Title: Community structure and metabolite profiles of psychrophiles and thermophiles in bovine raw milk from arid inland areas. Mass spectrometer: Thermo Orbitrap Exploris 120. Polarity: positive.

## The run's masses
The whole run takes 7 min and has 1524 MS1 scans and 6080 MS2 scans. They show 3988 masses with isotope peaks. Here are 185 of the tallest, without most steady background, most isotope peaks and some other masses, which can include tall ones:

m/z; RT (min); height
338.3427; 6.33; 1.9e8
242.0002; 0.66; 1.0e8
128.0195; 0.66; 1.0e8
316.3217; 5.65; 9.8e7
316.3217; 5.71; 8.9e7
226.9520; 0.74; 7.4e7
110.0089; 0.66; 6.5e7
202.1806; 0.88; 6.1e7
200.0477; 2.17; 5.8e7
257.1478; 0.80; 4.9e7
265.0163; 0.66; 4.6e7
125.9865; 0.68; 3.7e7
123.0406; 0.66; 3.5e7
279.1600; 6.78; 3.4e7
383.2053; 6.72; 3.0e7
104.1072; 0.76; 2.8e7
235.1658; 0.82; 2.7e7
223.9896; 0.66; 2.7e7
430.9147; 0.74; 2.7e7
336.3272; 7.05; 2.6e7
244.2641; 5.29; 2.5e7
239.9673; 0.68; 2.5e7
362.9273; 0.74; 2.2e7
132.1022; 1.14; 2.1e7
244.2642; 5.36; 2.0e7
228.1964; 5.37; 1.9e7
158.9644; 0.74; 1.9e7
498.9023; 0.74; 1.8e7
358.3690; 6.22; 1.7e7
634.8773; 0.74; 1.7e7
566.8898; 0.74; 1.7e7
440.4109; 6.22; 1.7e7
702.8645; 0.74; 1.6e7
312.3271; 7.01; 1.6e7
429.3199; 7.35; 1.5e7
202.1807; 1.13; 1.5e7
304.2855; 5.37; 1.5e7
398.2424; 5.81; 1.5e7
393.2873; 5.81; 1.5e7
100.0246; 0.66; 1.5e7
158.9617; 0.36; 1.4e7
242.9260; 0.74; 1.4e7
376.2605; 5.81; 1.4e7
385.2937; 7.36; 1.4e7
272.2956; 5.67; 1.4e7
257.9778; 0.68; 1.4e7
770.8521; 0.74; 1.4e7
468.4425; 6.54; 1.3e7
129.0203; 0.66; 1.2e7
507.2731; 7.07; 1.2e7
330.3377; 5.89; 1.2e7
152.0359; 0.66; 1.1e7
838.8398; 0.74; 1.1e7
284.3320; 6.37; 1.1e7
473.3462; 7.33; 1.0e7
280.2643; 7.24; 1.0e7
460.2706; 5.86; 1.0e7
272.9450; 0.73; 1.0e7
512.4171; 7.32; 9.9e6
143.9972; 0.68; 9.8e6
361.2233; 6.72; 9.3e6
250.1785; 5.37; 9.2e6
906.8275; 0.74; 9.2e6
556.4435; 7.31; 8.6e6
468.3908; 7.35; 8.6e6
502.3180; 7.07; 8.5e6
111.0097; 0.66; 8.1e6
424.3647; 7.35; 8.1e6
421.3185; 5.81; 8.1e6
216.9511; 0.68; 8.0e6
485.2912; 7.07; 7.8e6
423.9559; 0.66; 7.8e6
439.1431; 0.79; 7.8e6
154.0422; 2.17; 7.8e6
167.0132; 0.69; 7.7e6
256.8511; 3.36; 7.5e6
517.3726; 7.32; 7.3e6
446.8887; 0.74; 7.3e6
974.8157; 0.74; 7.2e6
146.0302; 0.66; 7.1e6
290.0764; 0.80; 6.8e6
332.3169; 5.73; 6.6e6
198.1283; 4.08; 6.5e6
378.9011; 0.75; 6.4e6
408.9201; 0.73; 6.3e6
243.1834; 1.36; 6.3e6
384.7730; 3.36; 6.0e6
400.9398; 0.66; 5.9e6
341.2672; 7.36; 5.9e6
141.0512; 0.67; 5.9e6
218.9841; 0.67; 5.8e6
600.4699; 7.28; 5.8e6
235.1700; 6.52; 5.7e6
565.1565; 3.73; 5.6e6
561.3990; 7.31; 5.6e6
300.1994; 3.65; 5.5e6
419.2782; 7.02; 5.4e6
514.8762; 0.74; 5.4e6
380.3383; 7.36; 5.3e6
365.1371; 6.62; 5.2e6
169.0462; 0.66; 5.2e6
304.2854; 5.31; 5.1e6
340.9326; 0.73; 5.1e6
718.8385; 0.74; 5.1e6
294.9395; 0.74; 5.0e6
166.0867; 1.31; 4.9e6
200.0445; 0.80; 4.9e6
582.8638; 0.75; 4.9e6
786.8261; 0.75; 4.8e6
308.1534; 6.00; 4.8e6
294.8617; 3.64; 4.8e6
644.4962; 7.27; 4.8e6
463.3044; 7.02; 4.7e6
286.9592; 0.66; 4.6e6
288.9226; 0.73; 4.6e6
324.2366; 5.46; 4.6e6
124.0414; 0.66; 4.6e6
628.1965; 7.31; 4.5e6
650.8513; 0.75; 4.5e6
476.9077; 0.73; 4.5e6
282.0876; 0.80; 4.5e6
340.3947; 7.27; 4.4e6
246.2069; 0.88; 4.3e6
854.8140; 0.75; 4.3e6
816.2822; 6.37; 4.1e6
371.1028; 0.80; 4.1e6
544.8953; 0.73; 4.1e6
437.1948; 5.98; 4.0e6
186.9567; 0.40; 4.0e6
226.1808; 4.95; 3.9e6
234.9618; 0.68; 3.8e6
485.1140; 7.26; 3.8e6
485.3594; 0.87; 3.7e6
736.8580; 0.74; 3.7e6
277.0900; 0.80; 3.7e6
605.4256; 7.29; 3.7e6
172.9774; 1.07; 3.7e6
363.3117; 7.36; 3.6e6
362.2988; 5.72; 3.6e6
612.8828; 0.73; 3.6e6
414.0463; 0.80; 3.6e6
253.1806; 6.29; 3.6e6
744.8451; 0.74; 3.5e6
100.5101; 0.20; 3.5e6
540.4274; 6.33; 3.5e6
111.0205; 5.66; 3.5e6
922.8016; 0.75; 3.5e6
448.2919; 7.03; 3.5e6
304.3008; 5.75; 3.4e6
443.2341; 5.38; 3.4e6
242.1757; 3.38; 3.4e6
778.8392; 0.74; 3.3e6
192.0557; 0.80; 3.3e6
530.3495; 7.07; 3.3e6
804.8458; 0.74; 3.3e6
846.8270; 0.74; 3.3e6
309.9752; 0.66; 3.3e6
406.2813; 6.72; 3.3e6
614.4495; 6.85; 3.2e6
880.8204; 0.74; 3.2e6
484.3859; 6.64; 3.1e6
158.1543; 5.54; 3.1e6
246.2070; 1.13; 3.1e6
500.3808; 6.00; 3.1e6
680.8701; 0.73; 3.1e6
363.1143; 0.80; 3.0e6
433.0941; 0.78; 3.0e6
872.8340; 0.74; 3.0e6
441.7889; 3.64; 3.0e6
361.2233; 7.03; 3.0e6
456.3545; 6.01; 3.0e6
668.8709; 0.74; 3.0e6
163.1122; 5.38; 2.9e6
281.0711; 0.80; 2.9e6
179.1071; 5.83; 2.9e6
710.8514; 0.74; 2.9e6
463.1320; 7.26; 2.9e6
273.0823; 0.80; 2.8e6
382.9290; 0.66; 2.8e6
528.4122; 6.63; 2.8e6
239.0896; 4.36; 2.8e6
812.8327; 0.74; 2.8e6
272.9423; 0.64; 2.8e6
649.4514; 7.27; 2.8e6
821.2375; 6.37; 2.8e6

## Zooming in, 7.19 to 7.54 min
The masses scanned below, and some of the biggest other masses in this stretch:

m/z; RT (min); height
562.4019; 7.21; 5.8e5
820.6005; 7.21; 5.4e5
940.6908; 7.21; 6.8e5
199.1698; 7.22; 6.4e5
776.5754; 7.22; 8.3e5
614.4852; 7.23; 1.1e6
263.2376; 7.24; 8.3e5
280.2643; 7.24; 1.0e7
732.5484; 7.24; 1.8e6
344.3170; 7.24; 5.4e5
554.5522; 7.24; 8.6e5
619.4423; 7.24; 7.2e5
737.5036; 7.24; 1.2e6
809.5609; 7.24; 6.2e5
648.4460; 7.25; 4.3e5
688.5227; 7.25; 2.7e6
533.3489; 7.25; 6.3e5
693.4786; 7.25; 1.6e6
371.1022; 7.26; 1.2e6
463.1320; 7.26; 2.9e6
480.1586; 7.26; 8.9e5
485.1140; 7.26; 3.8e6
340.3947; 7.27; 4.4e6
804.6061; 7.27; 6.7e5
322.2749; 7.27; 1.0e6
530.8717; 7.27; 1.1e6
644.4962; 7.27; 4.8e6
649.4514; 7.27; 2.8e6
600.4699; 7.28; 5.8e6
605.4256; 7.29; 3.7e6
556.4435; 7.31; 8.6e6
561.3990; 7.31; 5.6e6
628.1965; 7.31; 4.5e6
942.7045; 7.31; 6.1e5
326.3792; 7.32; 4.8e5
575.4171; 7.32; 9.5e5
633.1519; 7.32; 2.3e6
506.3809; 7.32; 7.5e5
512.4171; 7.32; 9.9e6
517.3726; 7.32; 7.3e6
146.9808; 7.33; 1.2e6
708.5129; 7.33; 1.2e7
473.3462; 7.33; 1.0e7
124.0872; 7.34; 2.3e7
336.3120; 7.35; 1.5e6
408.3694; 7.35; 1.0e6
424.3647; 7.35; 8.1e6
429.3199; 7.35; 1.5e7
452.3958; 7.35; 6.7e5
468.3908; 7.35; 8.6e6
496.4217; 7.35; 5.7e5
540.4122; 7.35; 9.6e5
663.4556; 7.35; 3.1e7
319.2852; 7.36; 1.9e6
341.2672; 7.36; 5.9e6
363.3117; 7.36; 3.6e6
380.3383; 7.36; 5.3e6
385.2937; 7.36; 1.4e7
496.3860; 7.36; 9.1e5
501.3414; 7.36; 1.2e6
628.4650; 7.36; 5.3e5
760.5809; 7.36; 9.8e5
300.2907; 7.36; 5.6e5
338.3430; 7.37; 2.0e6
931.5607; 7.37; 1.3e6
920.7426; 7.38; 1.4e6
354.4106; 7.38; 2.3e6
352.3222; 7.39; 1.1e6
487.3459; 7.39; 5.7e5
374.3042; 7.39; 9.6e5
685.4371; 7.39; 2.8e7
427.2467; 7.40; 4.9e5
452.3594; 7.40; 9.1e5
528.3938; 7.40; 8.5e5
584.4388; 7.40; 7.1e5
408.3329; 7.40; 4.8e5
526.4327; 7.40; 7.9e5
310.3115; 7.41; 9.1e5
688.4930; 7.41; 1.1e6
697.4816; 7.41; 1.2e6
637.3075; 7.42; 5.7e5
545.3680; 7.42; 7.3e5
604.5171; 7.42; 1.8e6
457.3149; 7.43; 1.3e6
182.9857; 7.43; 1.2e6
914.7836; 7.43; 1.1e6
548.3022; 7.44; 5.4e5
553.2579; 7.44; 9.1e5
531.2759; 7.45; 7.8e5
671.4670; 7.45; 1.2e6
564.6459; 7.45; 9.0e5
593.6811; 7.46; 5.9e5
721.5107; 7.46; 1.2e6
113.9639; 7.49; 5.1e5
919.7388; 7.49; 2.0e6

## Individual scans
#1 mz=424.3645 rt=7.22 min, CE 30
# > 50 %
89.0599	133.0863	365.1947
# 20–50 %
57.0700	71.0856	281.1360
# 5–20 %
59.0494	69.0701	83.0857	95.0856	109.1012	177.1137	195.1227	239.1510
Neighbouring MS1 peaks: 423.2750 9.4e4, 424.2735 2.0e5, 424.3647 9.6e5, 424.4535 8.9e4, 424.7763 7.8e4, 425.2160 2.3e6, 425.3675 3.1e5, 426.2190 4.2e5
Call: [M+NH4]+ of C22H46O6; a weak lead is Laureth-5, CCCCCCCCCCCCOCCOCCOCCOCCOCCO or something close to it. (p = 0.63). Likely class: Organooxygen compounds.
Annotated peaks:
57.0700 = C4H9+
59.0494 = C3H7O+
69.0701 = C5H9+
71.0856 = C5H11+
83.0857 = C6H11+
95.0856 = C7H11+
109.1012 = C8H13+
195.1227 = C8H19O5+

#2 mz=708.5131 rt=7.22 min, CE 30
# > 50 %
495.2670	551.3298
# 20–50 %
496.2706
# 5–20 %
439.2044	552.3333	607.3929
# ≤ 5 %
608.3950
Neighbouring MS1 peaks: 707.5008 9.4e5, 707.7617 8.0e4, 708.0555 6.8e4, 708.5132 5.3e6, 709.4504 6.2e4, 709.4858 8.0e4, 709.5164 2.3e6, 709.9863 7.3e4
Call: Ranked ion formulas (unconfirmed): C44H71NO4P+, score 0.41. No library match.

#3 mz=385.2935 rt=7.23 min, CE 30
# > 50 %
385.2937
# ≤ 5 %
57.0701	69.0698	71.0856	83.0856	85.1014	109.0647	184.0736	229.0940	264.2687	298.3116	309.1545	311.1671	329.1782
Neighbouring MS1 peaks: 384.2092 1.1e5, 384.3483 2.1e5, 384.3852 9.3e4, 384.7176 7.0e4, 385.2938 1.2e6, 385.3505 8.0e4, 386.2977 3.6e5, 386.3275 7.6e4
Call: Fragments with one fitting formula: 109.0647 C7H9O+, 85.1014 C6H13+, 83.0856 C6H11+, 71.0856 C5H11+, 69.0698 C5H9+, 57.0701 C4H9+. Formula: undetermined. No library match.

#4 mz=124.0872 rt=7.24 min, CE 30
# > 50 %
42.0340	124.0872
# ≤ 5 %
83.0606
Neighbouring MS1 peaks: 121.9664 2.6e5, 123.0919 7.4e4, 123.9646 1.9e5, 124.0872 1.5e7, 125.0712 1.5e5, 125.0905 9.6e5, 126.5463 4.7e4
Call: Ion C6H10N3+, likely [M+H]+ of C6H9N3; structure open. (p = 0.92).
Possible structures for C6H9N3 [M+H]+ (probability):
2,4,6-trimethyl-1,3,5-triazine, Cc1nc(C)nc(C)n1: 0.43
3,3'-Iminobispropanenitrile, N#CCCNCCC#N: 0.10
2,5-dimethylpyrimidin-4-amine, Cc1ncc(C)c(N)n1: 0.03
other: 0.44
Annotated peaks:
42.0340 = C2H4N+ (C4H6N2 lost)
83.0606 = C4H7N2+ (C2H3N lost)
124.0872 = precursor

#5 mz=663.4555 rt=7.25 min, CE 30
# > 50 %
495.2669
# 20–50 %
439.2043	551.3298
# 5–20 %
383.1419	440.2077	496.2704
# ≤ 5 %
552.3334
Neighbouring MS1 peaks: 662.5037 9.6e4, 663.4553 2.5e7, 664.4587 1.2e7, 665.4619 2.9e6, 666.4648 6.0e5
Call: Likely Tris(2,4-di-tert-butylphenyl)phosphate, CC(C)(C)c1ccc(OP(=O)(Oc2ccc(C(C)(C)C)cc2C(C)(C)C)Oc2ccc(C(C)(C)C)cc2C(C)(C)C)c(C(C)(C)C)c1 (C42H63O4P, [M+H]+). (p = 0.83). Likely class: Organic phosphoric acids and derivatives.
Possible structures for C42H63O4P [M+H]+ (probability):
Tris(2,4-di-tert-butylphenyl)phosphate, CC(C)(C)c1ccc(OP(=O)(Oc2ccc(C(C)(C)C)cc2C(C)(C)C)Oc2ccc(C(C)(C)C)cc2C(C)(C)C)c(C(C)(C)C)c1: 0.83
other: 0.17
Annotated peaks:
383.1419 = C22H24O4P+
439.2043 = C26H32O4P+
495.2669 = C30H40O4P+
551.3298 = C34H48O4P+

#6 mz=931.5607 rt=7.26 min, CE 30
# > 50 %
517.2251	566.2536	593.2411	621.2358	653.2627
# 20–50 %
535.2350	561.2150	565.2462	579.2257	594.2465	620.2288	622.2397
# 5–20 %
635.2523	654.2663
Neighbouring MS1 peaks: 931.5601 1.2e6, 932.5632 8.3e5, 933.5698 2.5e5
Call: Ion formula probably C56H75N4O8+. (p = 0.54).
Possible structures for C56H74N4O8 [M+H]+ (probability):
C=CC1=C(C)C2=NC1=CC1=NC(=C(CC)C1=CO)C=C1N=C3C(=C1C)C(=O)OC(OC)(C(=O)OC)C3=C1NC(=C2)C(C)C1CCC(=O)OCC=C(C)CCCC(C)CCCC(C)CCCC(C)C: 0.16
C=CC1=C(C)C2=NC1=CC1=NC(=C(CC)C1=CO)C=C1N=C(C(C(=O)OC)=C1C)C(C(=O)C(=O)OC)=C1NC(=C2)C(C)C1CCC(=O)OCC=C(C)CCCC(C)CCCC(C)CCCC(C)C: 0.13
other: 0.71
Annotated peaks:
517.2251 = C32H29N4O3+
561.2150 = C33H29N4O5+
565.2462 = C33H33N4O5+
579.2257 = C33H31N4O6+
593.2411 = C34H33N4O6+
620.2288 = C37H34NO8+
621.2358 = C35H33N4O7+
635.2523 = C36H35N4O7+
653.2627 = C36H37N4O8+

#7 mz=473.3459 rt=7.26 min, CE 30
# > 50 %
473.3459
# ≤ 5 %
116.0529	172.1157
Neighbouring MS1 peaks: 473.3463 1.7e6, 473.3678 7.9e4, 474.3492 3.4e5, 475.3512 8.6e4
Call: Ion formula probably C24H50NaO7+. This ion alone may not settle the call.

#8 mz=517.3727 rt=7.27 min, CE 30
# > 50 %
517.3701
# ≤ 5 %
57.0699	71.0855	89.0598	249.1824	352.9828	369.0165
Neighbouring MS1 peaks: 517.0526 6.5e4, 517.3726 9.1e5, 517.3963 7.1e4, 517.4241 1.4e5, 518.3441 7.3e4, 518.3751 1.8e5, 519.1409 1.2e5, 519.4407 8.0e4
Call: Ion C26H54NaO8+, likely [M+Na]+ of C26H54O8; structure open. (p = 0.92). Likely class: Organooxygen compounds. This ion alone may not settle the call.
Annotated peaks:
57.0699 = C4H9+
71.0855 = C5H11+
89.0598 = C4H9O2+
517.3701 = precursor

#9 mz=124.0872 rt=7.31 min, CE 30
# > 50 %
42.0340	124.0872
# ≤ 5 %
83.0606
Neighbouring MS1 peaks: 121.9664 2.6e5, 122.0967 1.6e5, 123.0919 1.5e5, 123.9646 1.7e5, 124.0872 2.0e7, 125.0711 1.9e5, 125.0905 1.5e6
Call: Ion C6H10N3+, likely [M+H]+ of C6H9N3; structure open. (p = 0.92).
Possible structures for C6H9N3 [M+H]+ (probability):
2,4,6-trimethyl-1,3,5-triazine, Cc1nc(C)nc(C)n1: 0.43
3,3'-Iminobispropanenitrile, N#CCCNCCC#N: 0.10
2,5-dimethylpyrimidin-4-amine, Cc1ncc(C)c(N)n1: 0.03
other: 0.44
Annotated peaks:
42.0340 = C2H4N+ (C4H6N2 lost)
83.0606 = C4H7N2+ (C2H3N lost)
124.0872 = precursor

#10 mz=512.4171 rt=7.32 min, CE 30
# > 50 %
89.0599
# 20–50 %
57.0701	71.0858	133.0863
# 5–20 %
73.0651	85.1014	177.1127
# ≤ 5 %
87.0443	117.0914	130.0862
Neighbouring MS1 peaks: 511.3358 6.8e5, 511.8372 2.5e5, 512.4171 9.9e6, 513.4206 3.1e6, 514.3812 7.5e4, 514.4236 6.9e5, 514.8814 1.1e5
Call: Comes out with scan 8, and the two masses fit one molecule, C26H54O8, as [M+Na]+ there and [M+NH4]+ here. [M+NH4]+ of C26H54O8; a weak lead is Dodecylheptaglycol, CCCCCCCCCCCCOCCOCCOCCOCCOCCOCCOCCO or something close to it. (p = 0.54). Likely class: Organooxygen compounds.
Annotated peaks:
57.0701 = C4H9+
71.0858 = C5H11+
73.0651 = C4H9O+
85.1014 = C6H13+
89.0599 = C4H9O2+
133.0863 = C6H13O3+
177.1127 = C8H17O4+

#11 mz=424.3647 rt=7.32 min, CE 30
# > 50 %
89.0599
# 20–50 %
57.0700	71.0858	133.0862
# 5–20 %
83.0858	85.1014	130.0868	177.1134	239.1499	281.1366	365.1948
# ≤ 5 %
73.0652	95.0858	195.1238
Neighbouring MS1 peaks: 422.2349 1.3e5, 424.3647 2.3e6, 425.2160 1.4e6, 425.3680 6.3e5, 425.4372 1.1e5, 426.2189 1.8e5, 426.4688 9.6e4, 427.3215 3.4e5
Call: [M+NH4]+ of C22H46O6; a weak lead is Laureth-5, CCCCCCCCCCCCOCCOCCOCCOCCOCCO or something close to it. (p = 0.67).
Annotated peaks:
57.0700 = C4H9+
71.0858 = C5H11+
73.0652 = C4H9O+
83.0858 = C6H11+
85.1014 = C6H13+
239.1499 = C10H23O6+

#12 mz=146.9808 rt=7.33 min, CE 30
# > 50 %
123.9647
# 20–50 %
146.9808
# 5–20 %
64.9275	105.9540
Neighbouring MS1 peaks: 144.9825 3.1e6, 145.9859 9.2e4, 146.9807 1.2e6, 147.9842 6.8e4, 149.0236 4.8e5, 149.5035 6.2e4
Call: Reads as magnesium adduct ion (MgC2H4N2O2Cl+). (p = 0.69)

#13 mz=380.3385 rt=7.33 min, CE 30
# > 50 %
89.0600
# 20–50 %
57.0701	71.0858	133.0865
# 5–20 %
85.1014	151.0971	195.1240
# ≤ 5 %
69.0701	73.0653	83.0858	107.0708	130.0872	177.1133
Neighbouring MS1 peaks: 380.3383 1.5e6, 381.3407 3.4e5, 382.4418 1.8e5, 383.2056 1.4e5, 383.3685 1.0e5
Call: Likely 3,6,9,12-Tetraoxatetracosan-1-ol, CCCCCCCCCCCCOCCOCCOCCOCCO or a close isomer (C20H42O5, [M+NH4]+). (p = 0.81). Likely class: Organooxygen compounds.
Annotated peaks:
57.0701 = C4H9+
71.0858 = C5H11+
73.0653 = C4H9O+
85.1014 = C6H13+
107.0708 = C4H11O3+
151.0971 = C6H15O4+
195.1240 = C8H19O5+

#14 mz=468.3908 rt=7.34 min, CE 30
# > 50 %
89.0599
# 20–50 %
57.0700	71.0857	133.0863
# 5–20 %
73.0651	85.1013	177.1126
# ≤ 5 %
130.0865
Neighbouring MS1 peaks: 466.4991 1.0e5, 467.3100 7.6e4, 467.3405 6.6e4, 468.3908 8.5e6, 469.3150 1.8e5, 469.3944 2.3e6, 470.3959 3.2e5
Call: [M+NH4]+ of C24H50O7; a weak lead is Hexaethylene glycol monododecyl ether, CCCCCCCCCCCCOCCOCCOCCOCCOCCOCCO or something close to it. (p = 0.56). Likely class: Organooxygen compounds.
Annotated peaks:
57.0700 = C4H9+
71.0857 = C5H11+
73.0651 = C4H9O+
85.1013 = C6H13+

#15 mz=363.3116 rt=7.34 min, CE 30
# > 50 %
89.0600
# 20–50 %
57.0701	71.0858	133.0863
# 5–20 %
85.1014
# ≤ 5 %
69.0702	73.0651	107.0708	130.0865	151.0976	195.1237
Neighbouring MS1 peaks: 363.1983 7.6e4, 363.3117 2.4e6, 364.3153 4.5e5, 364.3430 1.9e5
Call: Appears at about the same time as scan 13, and the two masses fit one molecule, C20H42O5, as [M+NH4]+ there and [M+H]+ here. Neutral formula C20H42O5 ([M+H]+); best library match 3,6,9,12-Tetraoxatetracosan-1-ol, SMILES CCCCCCCCCCCCOCCOCCOCCOCCO. Branching and double-bond position are not determined by this spectrum.
Annotated peaks:
57.0701 = C4H9+
69.0702 = C5H9+
71.0858 = C5H11+
73.0651 = C4H9O+
85.1014 = C6H13+
107.0708 = C4H11O3+
151.0976 = C6H15O4+
195.1237 = C8H19O5+

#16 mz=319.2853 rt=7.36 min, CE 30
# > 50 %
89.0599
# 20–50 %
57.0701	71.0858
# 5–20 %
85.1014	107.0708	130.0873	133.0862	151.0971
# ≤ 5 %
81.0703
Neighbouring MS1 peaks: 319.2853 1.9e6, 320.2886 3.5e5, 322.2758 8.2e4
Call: [M+H]+, C18H38O4, CCCCCCCCCCCCOCCOCCOCCO, Triethylene Glycol Monododecyl Ether [level 2] Branching and double-bond position are not determined by this spectrum.
Annotated peaks:
57.0701 = C4H9+
71.0858 = C5H11+
85.1014 = C6H13+
107.0708 = C4H11O3+
151.0971 = C6H15O4+

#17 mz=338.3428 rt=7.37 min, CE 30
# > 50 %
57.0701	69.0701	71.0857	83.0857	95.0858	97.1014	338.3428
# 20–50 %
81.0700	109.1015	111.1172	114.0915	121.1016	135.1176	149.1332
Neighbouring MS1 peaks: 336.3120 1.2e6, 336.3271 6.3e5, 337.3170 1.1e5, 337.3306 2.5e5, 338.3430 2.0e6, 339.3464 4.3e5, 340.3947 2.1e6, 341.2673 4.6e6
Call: Ion C22H44NO+, likely [M+H]+ of C22H43NO; structure open. (p = 0.94). Likely class: Fatty Acyls.
Annotated peaks:
57.0701 = C4H9+
69.0701 = C5H9+
71.0857 = C5H11+
81.0700 = C6H9+
83.0857 = C6H11+
95.0858 = C7H11+
97.1014 = C7H13+
109.1015 = C8H13+
111.1172 = C8H15+
114.0915 = C6H12NO+
121.1016 = C9H13+
135.1176 = C10H15+
149.1332 = C11H17+
338.3428 = precursor

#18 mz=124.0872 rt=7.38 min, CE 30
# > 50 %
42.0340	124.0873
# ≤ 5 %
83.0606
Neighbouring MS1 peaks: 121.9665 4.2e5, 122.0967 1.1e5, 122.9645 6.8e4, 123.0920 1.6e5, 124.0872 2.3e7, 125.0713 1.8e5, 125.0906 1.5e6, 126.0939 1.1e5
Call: Ion C6H10N3+, likely [M+H]+ of C6H9N3; structure open. (p = 0.92).
Possible structures for C6H9N3 [M+H]+ (probability):
2,4,6-trimethyl-1,3,5-triazine, Cc1nc(C)nc(C)n1: 0.43
3,3'-Iminobispropanenitrile, N#CCCNCCC#N: 0.10
2,5-dimethylpyrimidin-4-amine, Cc1ncc(C)c(N)n1: 0.03
other: 0.44
Annotated peaks:
42.0340 = C2H4N+ (C4H6N2 lost)
83.0606 = C4H7N2+ (C2H3N lost)
124.0873 = precursor

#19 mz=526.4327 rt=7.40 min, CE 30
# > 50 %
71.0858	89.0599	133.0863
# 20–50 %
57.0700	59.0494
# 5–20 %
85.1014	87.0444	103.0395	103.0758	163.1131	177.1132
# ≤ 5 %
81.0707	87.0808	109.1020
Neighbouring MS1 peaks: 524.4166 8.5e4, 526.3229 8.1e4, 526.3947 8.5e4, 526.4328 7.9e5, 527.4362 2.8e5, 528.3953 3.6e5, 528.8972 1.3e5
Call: [M+NH4]+ of C27H56O8; a weak lead is CCCCCCCCCCCCCOCCOCCOCCOCCOCCOCCOCCO or something close to it. (p = 0.67).
Annotated peaks:
57.0700 = C4H9+
59.0494 = C3H7O+
71.0858 = C5H11+
81.0707 = C6H9+
85.1014 = C6H13+
87.0444 = C4H7O2+
87.0808 = C5H11O+
103.0395 = C4H7O3+
103.0758 = C5H11O2+
109.1020 = C8H13+
163.1131 = C11H15O+

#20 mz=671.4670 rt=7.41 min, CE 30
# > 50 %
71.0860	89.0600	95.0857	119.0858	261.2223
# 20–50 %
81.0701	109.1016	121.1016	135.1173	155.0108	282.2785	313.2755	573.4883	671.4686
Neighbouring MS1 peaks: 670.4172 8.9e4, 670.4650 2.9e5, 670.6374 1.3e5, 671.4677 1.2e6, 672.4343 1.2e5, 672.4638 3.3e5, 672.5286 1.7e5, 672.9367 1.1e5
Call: Lipid PA 34:3 (C37H67O8P, [M+H]+); chains and positions are not fixed. (p = 0.90).
Annotated peaks:
71.0860 = C5H11+
81.0701 = C6H9+
95.0857 = C7H11+
109.1016 = C8H13+
119.0858 = C9H11+
121.1016 = C9H13+
135.1173 = C10H15+
155.0108 = C3H8O5P+
261.2223 = C18H29O+
313.2755 = C19H37O3+
573.4883 = C37H65O4+ (H3PO4 lost)
671.4686 = precursor

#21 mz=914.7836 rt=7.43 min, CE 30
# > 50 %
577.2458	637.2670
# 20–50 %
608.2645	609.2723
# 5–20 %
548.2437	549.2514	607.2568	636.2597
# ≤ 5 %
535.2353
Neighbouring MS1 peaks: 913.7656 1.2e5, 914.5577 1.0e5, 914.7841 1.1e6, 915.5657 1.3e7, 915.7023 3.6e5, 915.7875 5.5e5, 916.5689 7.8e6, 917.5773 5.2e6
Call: Ion formula probably C57H104NO7+. Some main peaks are unassigned, so the spectrum may be mixed. The spectrum may be mixed.

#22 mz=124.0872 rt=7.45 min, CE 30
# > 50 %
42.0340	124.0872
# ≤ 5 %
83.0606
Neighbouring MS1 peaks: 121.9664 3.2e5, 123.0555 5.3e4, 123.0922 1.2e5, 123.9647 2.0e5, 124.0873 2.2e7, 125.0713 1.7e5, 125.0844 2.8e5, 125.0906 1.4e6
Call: Ion C6H10N3+, likely [M+H]+ of C6H9N3; structure open. (p = 0.92).
Possible structures for C6H9N3 [M+H]+ (probability):
2,4,6-trimethyl-1,3,5-triazine, Cc1nc(C)nc(C)n1: 0.43
3,3'-Iminobispropanenitrile, N#CCCNCCC#N: 0.10
2,5-dimethylpyrimidin-4-amine, Cc1ncc(C)c(N)n1: 0.03
other: 0.44
Annotated peaks:
42.0340 = C2H4N+ (C4H6N2 lost)
83.0606 = C4H7N2+ (C2H3N lost)
124.0872 = precursor

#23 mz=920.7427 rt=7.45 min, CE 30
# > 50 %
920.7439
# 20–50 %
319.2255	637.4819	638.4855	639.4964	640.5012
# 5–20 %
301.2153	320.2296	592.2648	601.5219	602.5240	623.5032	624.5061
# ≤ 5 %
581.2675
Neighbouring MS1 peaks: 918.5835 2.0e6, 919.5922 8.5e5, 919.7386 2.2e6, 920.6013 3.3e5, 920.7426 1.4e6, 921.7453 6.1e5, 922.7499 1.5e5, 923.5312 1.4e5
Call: Ion formula probably C57H100NaO7+. The selected precursor is its M+1 isotope peak.

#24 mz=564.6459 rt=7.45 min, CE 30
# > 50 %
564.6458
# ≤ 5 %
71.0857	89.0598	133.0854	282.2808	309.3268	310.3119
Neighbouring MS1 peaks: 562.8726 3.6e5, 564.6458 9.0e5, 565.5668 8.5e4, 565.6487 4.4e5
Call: Fragments with one fitting formula: 89.0598 C4H9O2+, 71.0857 C5H11+. Possible markers: 89.0598 (polyethylene glycol unit). Formula: undetermined. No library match.

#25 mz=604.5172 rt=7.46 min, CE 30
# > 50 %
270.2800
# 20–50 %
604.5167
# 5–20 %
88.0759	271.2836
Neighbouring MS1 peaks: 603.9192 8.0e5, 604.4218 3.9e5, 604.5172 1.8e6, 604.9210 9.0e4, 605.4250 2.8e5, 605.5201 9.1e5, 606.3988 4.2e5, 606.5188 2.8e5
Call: Precursor ion composition C34H70NO7+; no structure assigned.
Annotated peaks:
270.2800 = C17H36NO+
604.5167 = precursor

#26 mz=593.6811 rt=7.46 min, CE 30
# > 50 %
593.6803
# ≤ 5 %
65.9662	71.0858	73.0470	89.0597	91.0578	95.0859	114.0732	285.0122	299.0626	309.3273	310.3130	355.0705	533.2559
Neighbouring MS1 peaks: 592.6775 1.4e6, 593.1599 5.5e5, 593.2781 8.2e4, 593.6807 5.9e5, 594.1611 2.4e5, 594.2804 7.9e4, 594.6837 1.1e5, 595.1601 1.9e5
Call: Fragments with one fitting formula: 95.0859 C7H11+, 89.0597 C4H9O2+, 71.0858 C5H11+. Possible markers: 89.0597 (polyethylene glycol unit). Formula: undetermined. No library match. The spectrum may be mixed.

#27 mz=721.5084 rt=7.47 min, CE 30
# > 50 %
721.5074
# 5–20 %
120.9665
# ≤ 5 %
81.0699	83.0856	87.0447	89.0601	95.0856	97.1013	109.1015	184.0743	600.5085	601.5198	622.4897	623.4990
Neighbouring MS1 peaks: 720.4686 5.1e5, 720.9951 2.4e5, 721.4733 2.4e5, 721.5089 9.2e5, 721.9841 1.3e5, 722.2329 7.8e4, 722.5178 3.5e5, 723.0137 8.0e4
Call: Fragments with one fitting formula: 109.1015 C8H13+, 97.1013 C7H13+, 95.0856 C7H11+, 89.0601 C4H9O2+, 87.0447 C4H7O2+, 83.0856 C6H11+, 81.0699 C6H9+. Possible markers: 89.0601 (polyethylene glycol unit). Formula: undetermined. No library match.

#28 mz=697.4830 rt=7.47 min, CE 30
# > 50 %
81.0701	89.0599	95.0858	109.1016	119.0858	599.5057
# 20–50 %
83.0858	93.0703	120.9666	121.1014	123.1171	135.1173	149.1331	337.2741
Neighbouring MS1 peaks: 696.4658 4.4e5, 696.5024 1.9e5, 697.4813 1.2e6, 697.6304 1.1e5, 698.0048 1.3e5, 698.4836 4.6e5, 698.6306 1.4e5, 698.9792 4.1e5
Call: Tentatively the lipid PA 36:4 (C39H69O8P, [M+H]+). (p = 0.54).
Annotated peaks:
81.0701 = C6H9+
83.0858 = C6H11+
93.0703 = C7H9+
95.0858 = C7H11+
109.1016 = C8H13+
119.0858 = C9H11+
121.1014 = C9H13+
123.1171 = C9H15+
135.1173 = C10H15+
149.1331 = C11H17+
337.2741 = C21H37O3+
599.5057 = C39H67O4+ (H3PO4 lost)

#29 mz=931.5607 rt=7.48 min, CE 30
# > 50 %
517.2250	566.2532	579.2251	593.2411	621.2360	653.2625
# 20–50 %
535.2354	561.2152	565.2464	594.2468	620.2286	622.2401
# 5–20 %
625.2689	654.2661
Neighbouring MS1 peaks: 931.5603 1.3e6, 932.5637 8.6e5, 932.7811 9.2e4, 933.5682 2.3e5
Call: Ion formula probably C56H75N4O8+. (p = 0.54).
Possible structures for C56H74N4O8 [M+H]+ (probability):
C=CC1=C(C)C2=NC1=CC1=NC(=C(CC)C1=CO)C=C1N=C3C(=C1C)C(=O)OC(OC)(C(=O)OC)C3=C1NC(=C2)C(C)C1CCC(=O)OCC=C(C)CCCC(C)CCCC(C)CCCC(C)C: 0.16
C=CC1=C(C)C2=NC1=CC1=NC(=C(CC)C1=CO)C=C1N=C(C(C(=O)OC)=C1C)C(C(=O)C(=O)OC)=C1NC(=C2)C(C)C1CCC(=O)OCC=C(C)CCCC(C)CCCC(C)CCCC(C)C: 0.13
other: 0.71
Annotated peaks:
517.2250 = C32H29N4O3+
561.2152 = C33H29N4O5+
565.2464 = C33H33N4O5+
566.2532 = C33H34N4O5+•
579.2251 = C33H31N4O6+
593.2411 = C34H33N4O6+
620.2286 = C37H34NO8+
621.2360 = C35H33N4O7+
653.2625 = C36H37N4O8+

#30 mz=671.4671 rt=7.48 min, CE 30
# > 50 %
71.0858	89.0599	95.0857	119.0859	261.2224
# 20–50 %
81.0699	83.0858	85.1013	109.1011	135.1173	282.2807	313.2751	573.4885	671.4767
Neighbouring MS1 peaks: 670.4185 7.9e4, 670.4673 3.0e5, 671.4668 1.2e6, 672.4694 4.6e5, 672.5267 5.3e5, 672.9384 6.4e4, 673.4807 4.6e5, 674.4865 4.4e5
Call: Lipid PA 34:3 (C37H67O8P, [M+H]+); chains and positions are not fixed. (p = 0.90).
Annotated peaks:
71.0858 = C5H11+
81.0699 = C6H9+
83.0858 = C6H11+
85.1013 = C6H13+
95.0857 = C7H11+
109.1011 = C8H13+
119.0859 = C9H11+
135.1173 = C10H15+
261.2224 = C18H29O+
313.2751 = C19H37O3+
573.4885 = C37H65O4+ (H3PO4 lost)

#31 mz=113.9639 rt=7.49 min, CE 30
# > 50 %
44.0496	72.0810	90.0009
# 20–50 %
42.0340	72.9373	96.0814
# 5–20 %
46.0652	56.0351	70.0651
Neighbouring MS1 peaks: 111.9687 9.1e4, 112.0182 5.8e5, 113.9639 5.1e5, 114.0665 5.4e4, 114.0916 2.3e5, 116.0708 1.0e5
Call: Formula: undetermined. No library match.

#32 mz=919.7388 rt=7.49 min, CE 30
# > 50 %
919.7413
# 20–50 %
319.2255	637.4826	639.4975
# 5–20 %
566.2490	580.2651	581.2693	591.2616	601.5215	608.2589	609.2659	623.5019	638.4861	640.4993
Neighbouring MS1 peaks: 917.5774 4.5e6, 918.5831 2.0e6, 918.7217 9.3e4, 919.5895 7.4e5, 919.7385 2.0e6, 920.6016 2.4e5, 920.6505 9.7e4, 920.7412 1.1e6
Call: Ion formula probably C57H100NaO7+.

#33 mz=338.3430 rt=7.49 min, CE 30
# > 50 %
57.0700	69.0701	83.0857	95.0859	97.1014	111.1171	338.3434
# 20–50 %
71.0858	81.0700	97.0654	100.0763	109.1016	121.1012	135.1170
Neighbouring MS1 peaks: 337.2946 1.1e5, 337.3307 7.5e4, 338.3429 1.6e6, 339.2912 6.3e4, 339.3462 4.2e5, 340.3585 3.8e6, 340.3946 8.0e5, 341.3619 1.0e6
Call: Ion C22H44NO+, likely [M+H]+ of C22H43NO; structure open. (p = 0.94). Likely class: Fatty Acyls.
Annotated peaks:
57.0700 = C4H9+
69.0701 = C5H9+
71.0858 = C5H11+
81.0700 = C6H9+
83.0857 = C6H11+
95.0859 = C7H11+
97.0654 = C6H9O+
97.1014 = C7H13+
100.0763 = C5H10NO+
109.1016 = C8H13+
111.1171 = C8H15+
121.1012 = C9H13+
135.1170 = C10H15+
338.3434 = precursor

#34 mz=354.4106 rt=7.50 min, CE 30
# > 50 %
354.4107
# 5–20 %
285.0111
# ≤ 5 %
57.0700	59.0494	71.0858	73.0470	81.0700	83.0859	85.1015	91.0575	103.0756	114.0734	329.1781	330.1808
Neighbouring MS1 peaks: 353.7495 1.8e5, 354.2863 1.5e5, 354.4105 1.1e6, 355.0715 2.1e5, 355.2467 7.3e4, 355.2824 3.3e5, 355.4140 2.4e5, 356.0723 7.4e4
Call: Likely siloxane background ion. (p = 0.95)

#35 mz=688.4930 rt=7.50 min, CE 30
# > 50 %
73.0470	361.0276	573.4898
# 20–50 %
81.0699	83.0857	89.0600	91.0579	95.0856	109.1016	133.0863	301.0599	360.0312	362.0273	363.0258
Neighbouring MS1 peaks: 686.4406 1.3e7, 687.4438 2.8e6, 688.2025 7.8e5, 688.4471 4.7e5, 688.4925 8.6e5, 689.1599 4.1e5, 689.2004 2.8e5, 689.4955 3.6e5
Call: Ion formula probably C37H71NO8P+. The spectrum may be mixed.

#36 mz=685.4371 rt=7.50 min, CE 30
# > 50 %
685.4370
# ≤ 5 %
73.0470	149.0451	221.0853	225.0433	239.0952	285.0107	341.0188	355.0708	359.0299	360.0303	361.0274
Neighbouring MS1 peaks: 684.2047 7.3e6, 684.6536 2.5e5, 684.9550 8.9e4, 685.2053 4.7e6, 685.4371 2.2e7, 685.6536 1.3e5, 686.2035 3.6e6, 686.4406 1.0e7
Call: Likely siloxane background ion. (p = 0.95)

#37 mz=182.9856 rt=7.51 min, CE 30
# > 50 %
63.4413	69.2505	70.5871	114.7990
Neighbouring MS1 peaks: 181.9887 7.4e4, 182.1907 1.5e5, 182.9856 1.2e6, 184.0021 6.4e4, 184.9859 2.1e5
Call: Likely inorganic or metal-containing ion. This scan alone may not settle the call. (p = 0.78)

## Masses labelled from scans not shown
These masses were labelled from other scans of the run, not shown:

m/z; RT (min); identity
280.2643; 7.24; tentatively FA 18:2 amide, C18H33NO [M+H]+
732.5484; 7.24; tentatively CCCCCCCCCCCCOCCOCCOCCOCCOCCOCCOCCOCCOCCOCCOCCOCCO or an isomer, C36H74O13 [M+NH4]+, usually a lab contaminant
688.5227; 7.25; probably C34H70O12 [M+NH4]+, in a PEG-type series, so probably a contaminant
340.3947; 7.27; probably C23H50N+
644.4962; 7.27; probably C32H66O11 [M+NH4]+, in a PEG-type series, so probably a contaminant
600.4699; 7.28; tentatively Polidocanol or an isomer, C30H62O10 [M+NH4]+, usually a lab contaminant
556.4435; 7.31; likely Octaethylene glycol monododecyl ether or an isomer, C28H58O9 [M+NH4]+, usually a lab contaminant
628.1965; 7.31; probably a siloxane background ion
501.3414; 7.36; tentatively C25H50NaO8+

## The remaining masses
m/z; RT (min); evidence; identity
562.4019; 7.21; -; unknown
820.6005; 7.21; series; likely a PEG-type polymer or detergent, one of a series 44.026 Da apart in neutral mass
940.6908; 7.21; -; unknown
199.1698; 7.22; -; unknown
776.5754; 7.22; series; likely a PEG-type polymer or detergent, one of a series 44.026 Da apart in neutral mass
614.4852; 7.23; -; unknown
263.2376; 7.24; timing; probably [M+H-NH3]+ of the molecule that gives 280.2643 (tentatively FA 18:2 amide)
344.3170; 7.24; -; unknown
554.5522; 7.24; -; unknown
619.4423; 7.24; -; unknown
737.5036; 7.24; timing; probably [M+Na]+ of the molecule that gives 732.5484 (C36H74O13), usually a lab contaminant
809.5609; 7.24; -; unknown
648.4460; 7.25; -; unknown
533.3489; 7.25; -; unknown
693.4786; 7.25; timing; probably [M+Na]+ of the molecule that gives 688.5227 (C34H70O12), in a PEG-type series, so probably a contaminant
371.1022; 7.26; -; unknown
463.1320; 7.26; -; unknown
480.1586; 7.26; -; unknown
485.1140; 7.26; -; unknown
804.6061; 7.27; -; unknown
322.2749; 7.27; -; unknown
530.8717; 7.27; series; likely a PEG-type polymer or detergent, one of a series 44.026 Da apart in neutral mass
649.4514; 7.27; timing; probably [M+Na]+ of the molecule that gives 644.4962 (C32H66O11), in a PEG-type series, so probably a contaminant
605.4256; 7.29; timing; probably [M+Na]+ of the molecule that gives 600.4699 (tentatively Polidocanol or an isomer), usually a lab contaminant
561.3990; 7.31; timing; probably [M+Na]+ of the molecule that gives 556.4435 (likely Octaethylene glycol monododecyl ether or an isomer), usually a lab contaminant
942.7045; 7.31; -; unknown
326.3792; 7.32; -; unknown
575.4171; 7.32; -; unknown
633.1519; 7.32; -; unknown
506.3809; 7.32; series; likely a PEG-type polymer or detergent, one of a series 44.026 Da apart in neutral mass
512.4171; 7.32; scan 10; tentatively Dodecylheptaglycol or an isomer, C26H54O8 [M+NH4]+, usually a lab contaminant
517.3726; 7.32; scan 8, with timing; probably [M+Na]+ of the molecule that gives 512.4171 (tentatively Dodecylheptaglycol or an isomer), usually a lab contaminant
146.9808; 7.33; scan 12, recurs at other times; probably a magnesium adduct ion (perhaps background, or a peak's tail)
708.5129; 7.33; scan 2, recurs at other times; unknown (perhaps background, or a peak's tail)
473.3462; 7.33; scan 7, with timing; probably [M+Na]+ of the molecule that gives 468.3908 (tentatively Hexaethylene glycol monododecyl ether or an isomer), usually a lab contaminant
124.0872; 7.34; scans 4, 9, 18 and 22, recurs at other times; probably C6H9N3 [M+H]+ (perhaps background, or a peak's tail)
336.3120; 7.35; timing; probably [M+NH4]+ of the molecule that gives 319.2852 (putatively Triethylene Glycol Monododecyl Ether or an isomer), usually a lab contaminant
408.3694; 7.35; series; likely a PEG-type polymer or detergent, one of a series 44.026 Da apart in neutral mass
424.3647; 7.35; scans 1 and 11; tentatively Laureth-5 or an isomer, C22H46O6 [M+NH4]+, usually a lab contaminant
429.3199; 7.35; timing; probably [M+Na]+ of the molecule that gives 424.3647 (tentatively Laureth-5 or an isomer), usually a lab contaminant
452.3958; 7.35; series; likely a PEG-type polymer or detergent, one of a series 44.026 Da apart in neutral mass
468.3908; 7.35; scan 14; tentatively Hexaethylene glycol monododecyl ether or an isomer, C24H50O7 [M+NH4]+, usually a lab contaminant
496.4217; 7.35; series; likely a PEG-type polymer or detergent, one of a series 44.026 Da apart in neutral mass
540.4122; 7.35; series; likely a PEG-type polymer or detergent, one of a series 44.026 Da apart in neutral mass
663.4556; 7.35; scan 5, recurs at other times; likely Tris(2,4-di-tert-butylphenyl)phosphate, C42H63O4P [M+H]+, usually a lab contaminant (perhaps background, or a peak's tail)
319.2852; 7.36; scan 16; putatively Triethylene Glycol Monododecyl Ether or an isomer, C18H38O4 [M+H]+, usually a lab contaminant
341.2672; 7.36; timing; probably [M+Na]+ of the molecule that gives 319.2852 (putatively Triethylene Glycol Monododecyl Ether or an isomer), usually a lab contaminant
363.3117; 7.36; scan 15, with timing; probably [M+H]+ of the molecule that gives 380.3383 (likely 3,6,9,12-Tetraoxatetracosan-1-ol or an isomer), usually a lab contaminant
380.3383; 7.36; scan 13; likely 3,6,9,12-Tetraoxatetracosan-1-ol or an isomer, C20H42O5 [M+NH4]+, usually a lab contaminant
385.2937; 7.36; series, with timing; probably [M+Na]+ of the molecule that gives 380.3383 (likely 3,6,9,12-Tetraoxatetracosan-1-ol or an isomer), usually a lab contaminant
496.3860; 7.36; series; likely a PEG-type polymer or detergent, one of a series 44.026 Da apart in neutral mass
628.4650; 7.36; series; likely a PEG-type polymer or detergent, one of a series 44.026 Da apart in neutral mass
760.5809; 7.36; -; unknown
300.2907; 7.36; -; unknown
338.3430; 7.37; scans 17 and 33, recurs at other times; probably C22H43NO [M+H]+ (perhaps background, or a peak's tail)
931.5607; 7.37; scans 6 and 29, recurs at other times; tentatively C56H75N4O8+ (perhaps background, or a peak's tail)
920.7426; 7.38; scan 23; perhaps an isotope peak of C57H100NaO7+
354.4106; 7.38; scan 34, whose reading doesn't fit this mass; unknown
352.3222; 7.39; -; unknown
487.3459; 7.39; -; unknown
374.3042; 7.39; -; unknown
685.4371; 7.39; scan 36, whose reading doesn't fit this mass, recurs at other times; unknown (perhaps background, or a peak's tail)
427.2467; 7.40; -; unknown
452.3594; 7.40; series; likely a PEG-type polymer or detergent, one of a series 44.026 Da apart in neutral mass
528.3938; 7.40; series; likely a PEG-type polymer or detergent, one of a series 44.026 Da apart in neutral mass
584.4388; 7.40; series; likely a PEG-type polymer or detergent, one of a series 44.026 Da apart in neutral mass
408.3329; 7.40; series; likely a PEG-type polymer or detergent, one of a series 44.026 Da apart in neutral mass
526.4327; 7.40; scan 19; tentatively CCCCCCCCCCCCCOCCOCCOCCOCCOCCOCCOCCO or an isomer, C27H56O8 [M+NH4]+, usually a lab contaminant
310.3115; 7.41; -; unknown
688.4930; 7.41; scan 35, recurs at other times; tentatively C37H71NO8P+ (the spectrum may be mixed) (perhaps background, or a peak's tail)
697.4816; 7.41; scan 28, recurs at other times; tentatively PA 36:4, C39H69O8P [M+H]+ (perhaps background, or a peak's tail)
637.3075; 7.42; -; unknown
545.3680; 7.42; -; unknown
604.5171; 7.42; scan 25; C34H70NO7+
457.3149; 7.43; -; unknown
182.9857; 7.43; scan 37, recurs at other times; probably an inorganic or metal-containing ion (perhaps background, or a peak's tail)
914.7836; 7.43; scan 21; tentatively C57H104NO7+ (the spectrum may be mixed)
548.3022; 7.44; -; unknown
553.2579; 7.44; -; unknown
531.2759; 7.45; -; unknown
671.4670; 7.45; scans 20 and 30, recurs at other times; PA 34:3, C37H67O8P [M+H]+ (perhaps background, or a peak's tail)
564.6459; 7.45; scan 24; unknown
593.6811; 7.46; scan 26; unknown
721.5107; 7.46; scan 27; unknown
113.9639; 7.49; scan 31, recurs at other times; unknown (perhaps background, or a peak's tail)
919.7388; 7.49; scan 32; tentatively C57H100NaO7+

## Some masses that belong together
- At 7.24 min, 2 masses probably come from one molecule, tentatively FA 18:2 amide (C18H33NO): 280.2643 [M+H]+ and 263.2376 [M+H-NH3]+.
- At 7.24 min, 2 masses probably come from one molecule, tentatively CCCCCCCCCCCCOCCOCCOCCOCCOCCOCCOCCOCCOCCOCCOCCOCCO or an isomer (C36H74O13), usually a lab contaminant: 732.5484 [M+NH4]+ and 737.5036 [M+Na]+.
- At 7.25 min, 2 masses probably come from one molecule, C34H70O12, in a PEG-type series, so probably a contaminant: 688.5227 [M+NH4]+ and 693.4786 [M+Na]+.
- At 7.27 min, 2 masses probably come from one molecule, C32H66O11, in a PEG-type series, so probably a contaminant: 644.4962 [M+NH4]+ and 649.4514 [M+Na]+.
- At 7.28 min, 2 masses probably come from one molecule, tentatively Polidocanol or an isomer (C30H62O10), usually a lab contaminant: 600.4699 [M+NH4]+ and 605.4256 [M+Na]+.
- At 7.31 min, 2 masses probably come from one molecule, likely Octaethylene glycol monododecyl ether or an isomer (C28H58O9), usually a lab contaminant: 556.4435 [M+NH4]+ and 561.3990 [M+Na]+.
- At 7.32 min, 2 masses probably come from one molecule, tentatively Dodecylheptaglycol or an isomer (C26H54O8), usually a lab contaminant: 512.4171 [M+NH4]+ and 517.3726 [M+Na]+.
- At 7.35 min, 2 masses probably come from one molecule, tentatively Hexaethylene glycol monododecyl ether or an isomer (C24H50O7), usually a lab contaminant: 468.3908 [M+NH4]+ and 473.3462 [M+Na]+.
- At 7.35 min, 2 masses probably come from one molecule, tentatively Laureth-5 or an isomer (C22H46O6), usually a lab contaminant: 424.3647 [M+NH4]+ and 429.3199 [M+Na]+.
- At 7.36 min, 3 masses probably come from one molecule, likely 3,6,9,12-Tetraoxatetracosan-1-ol or an isomer (C20H42O5), usually a lab contaminant: 380.3383 [M+NH4]+, 363.3117 [M+H]+ and 385.2937 [M+Na]+.
- At 7.36 min, 3 masses probably come from one molecule, putatively Triethylene Glycol Monododecyl Ether or an isomer (C18H38O4), usually a lab contaminant: 319.2852 [M+H]+, 341.2672 [M+Na]+ and 336.3120 [M+NH4]+.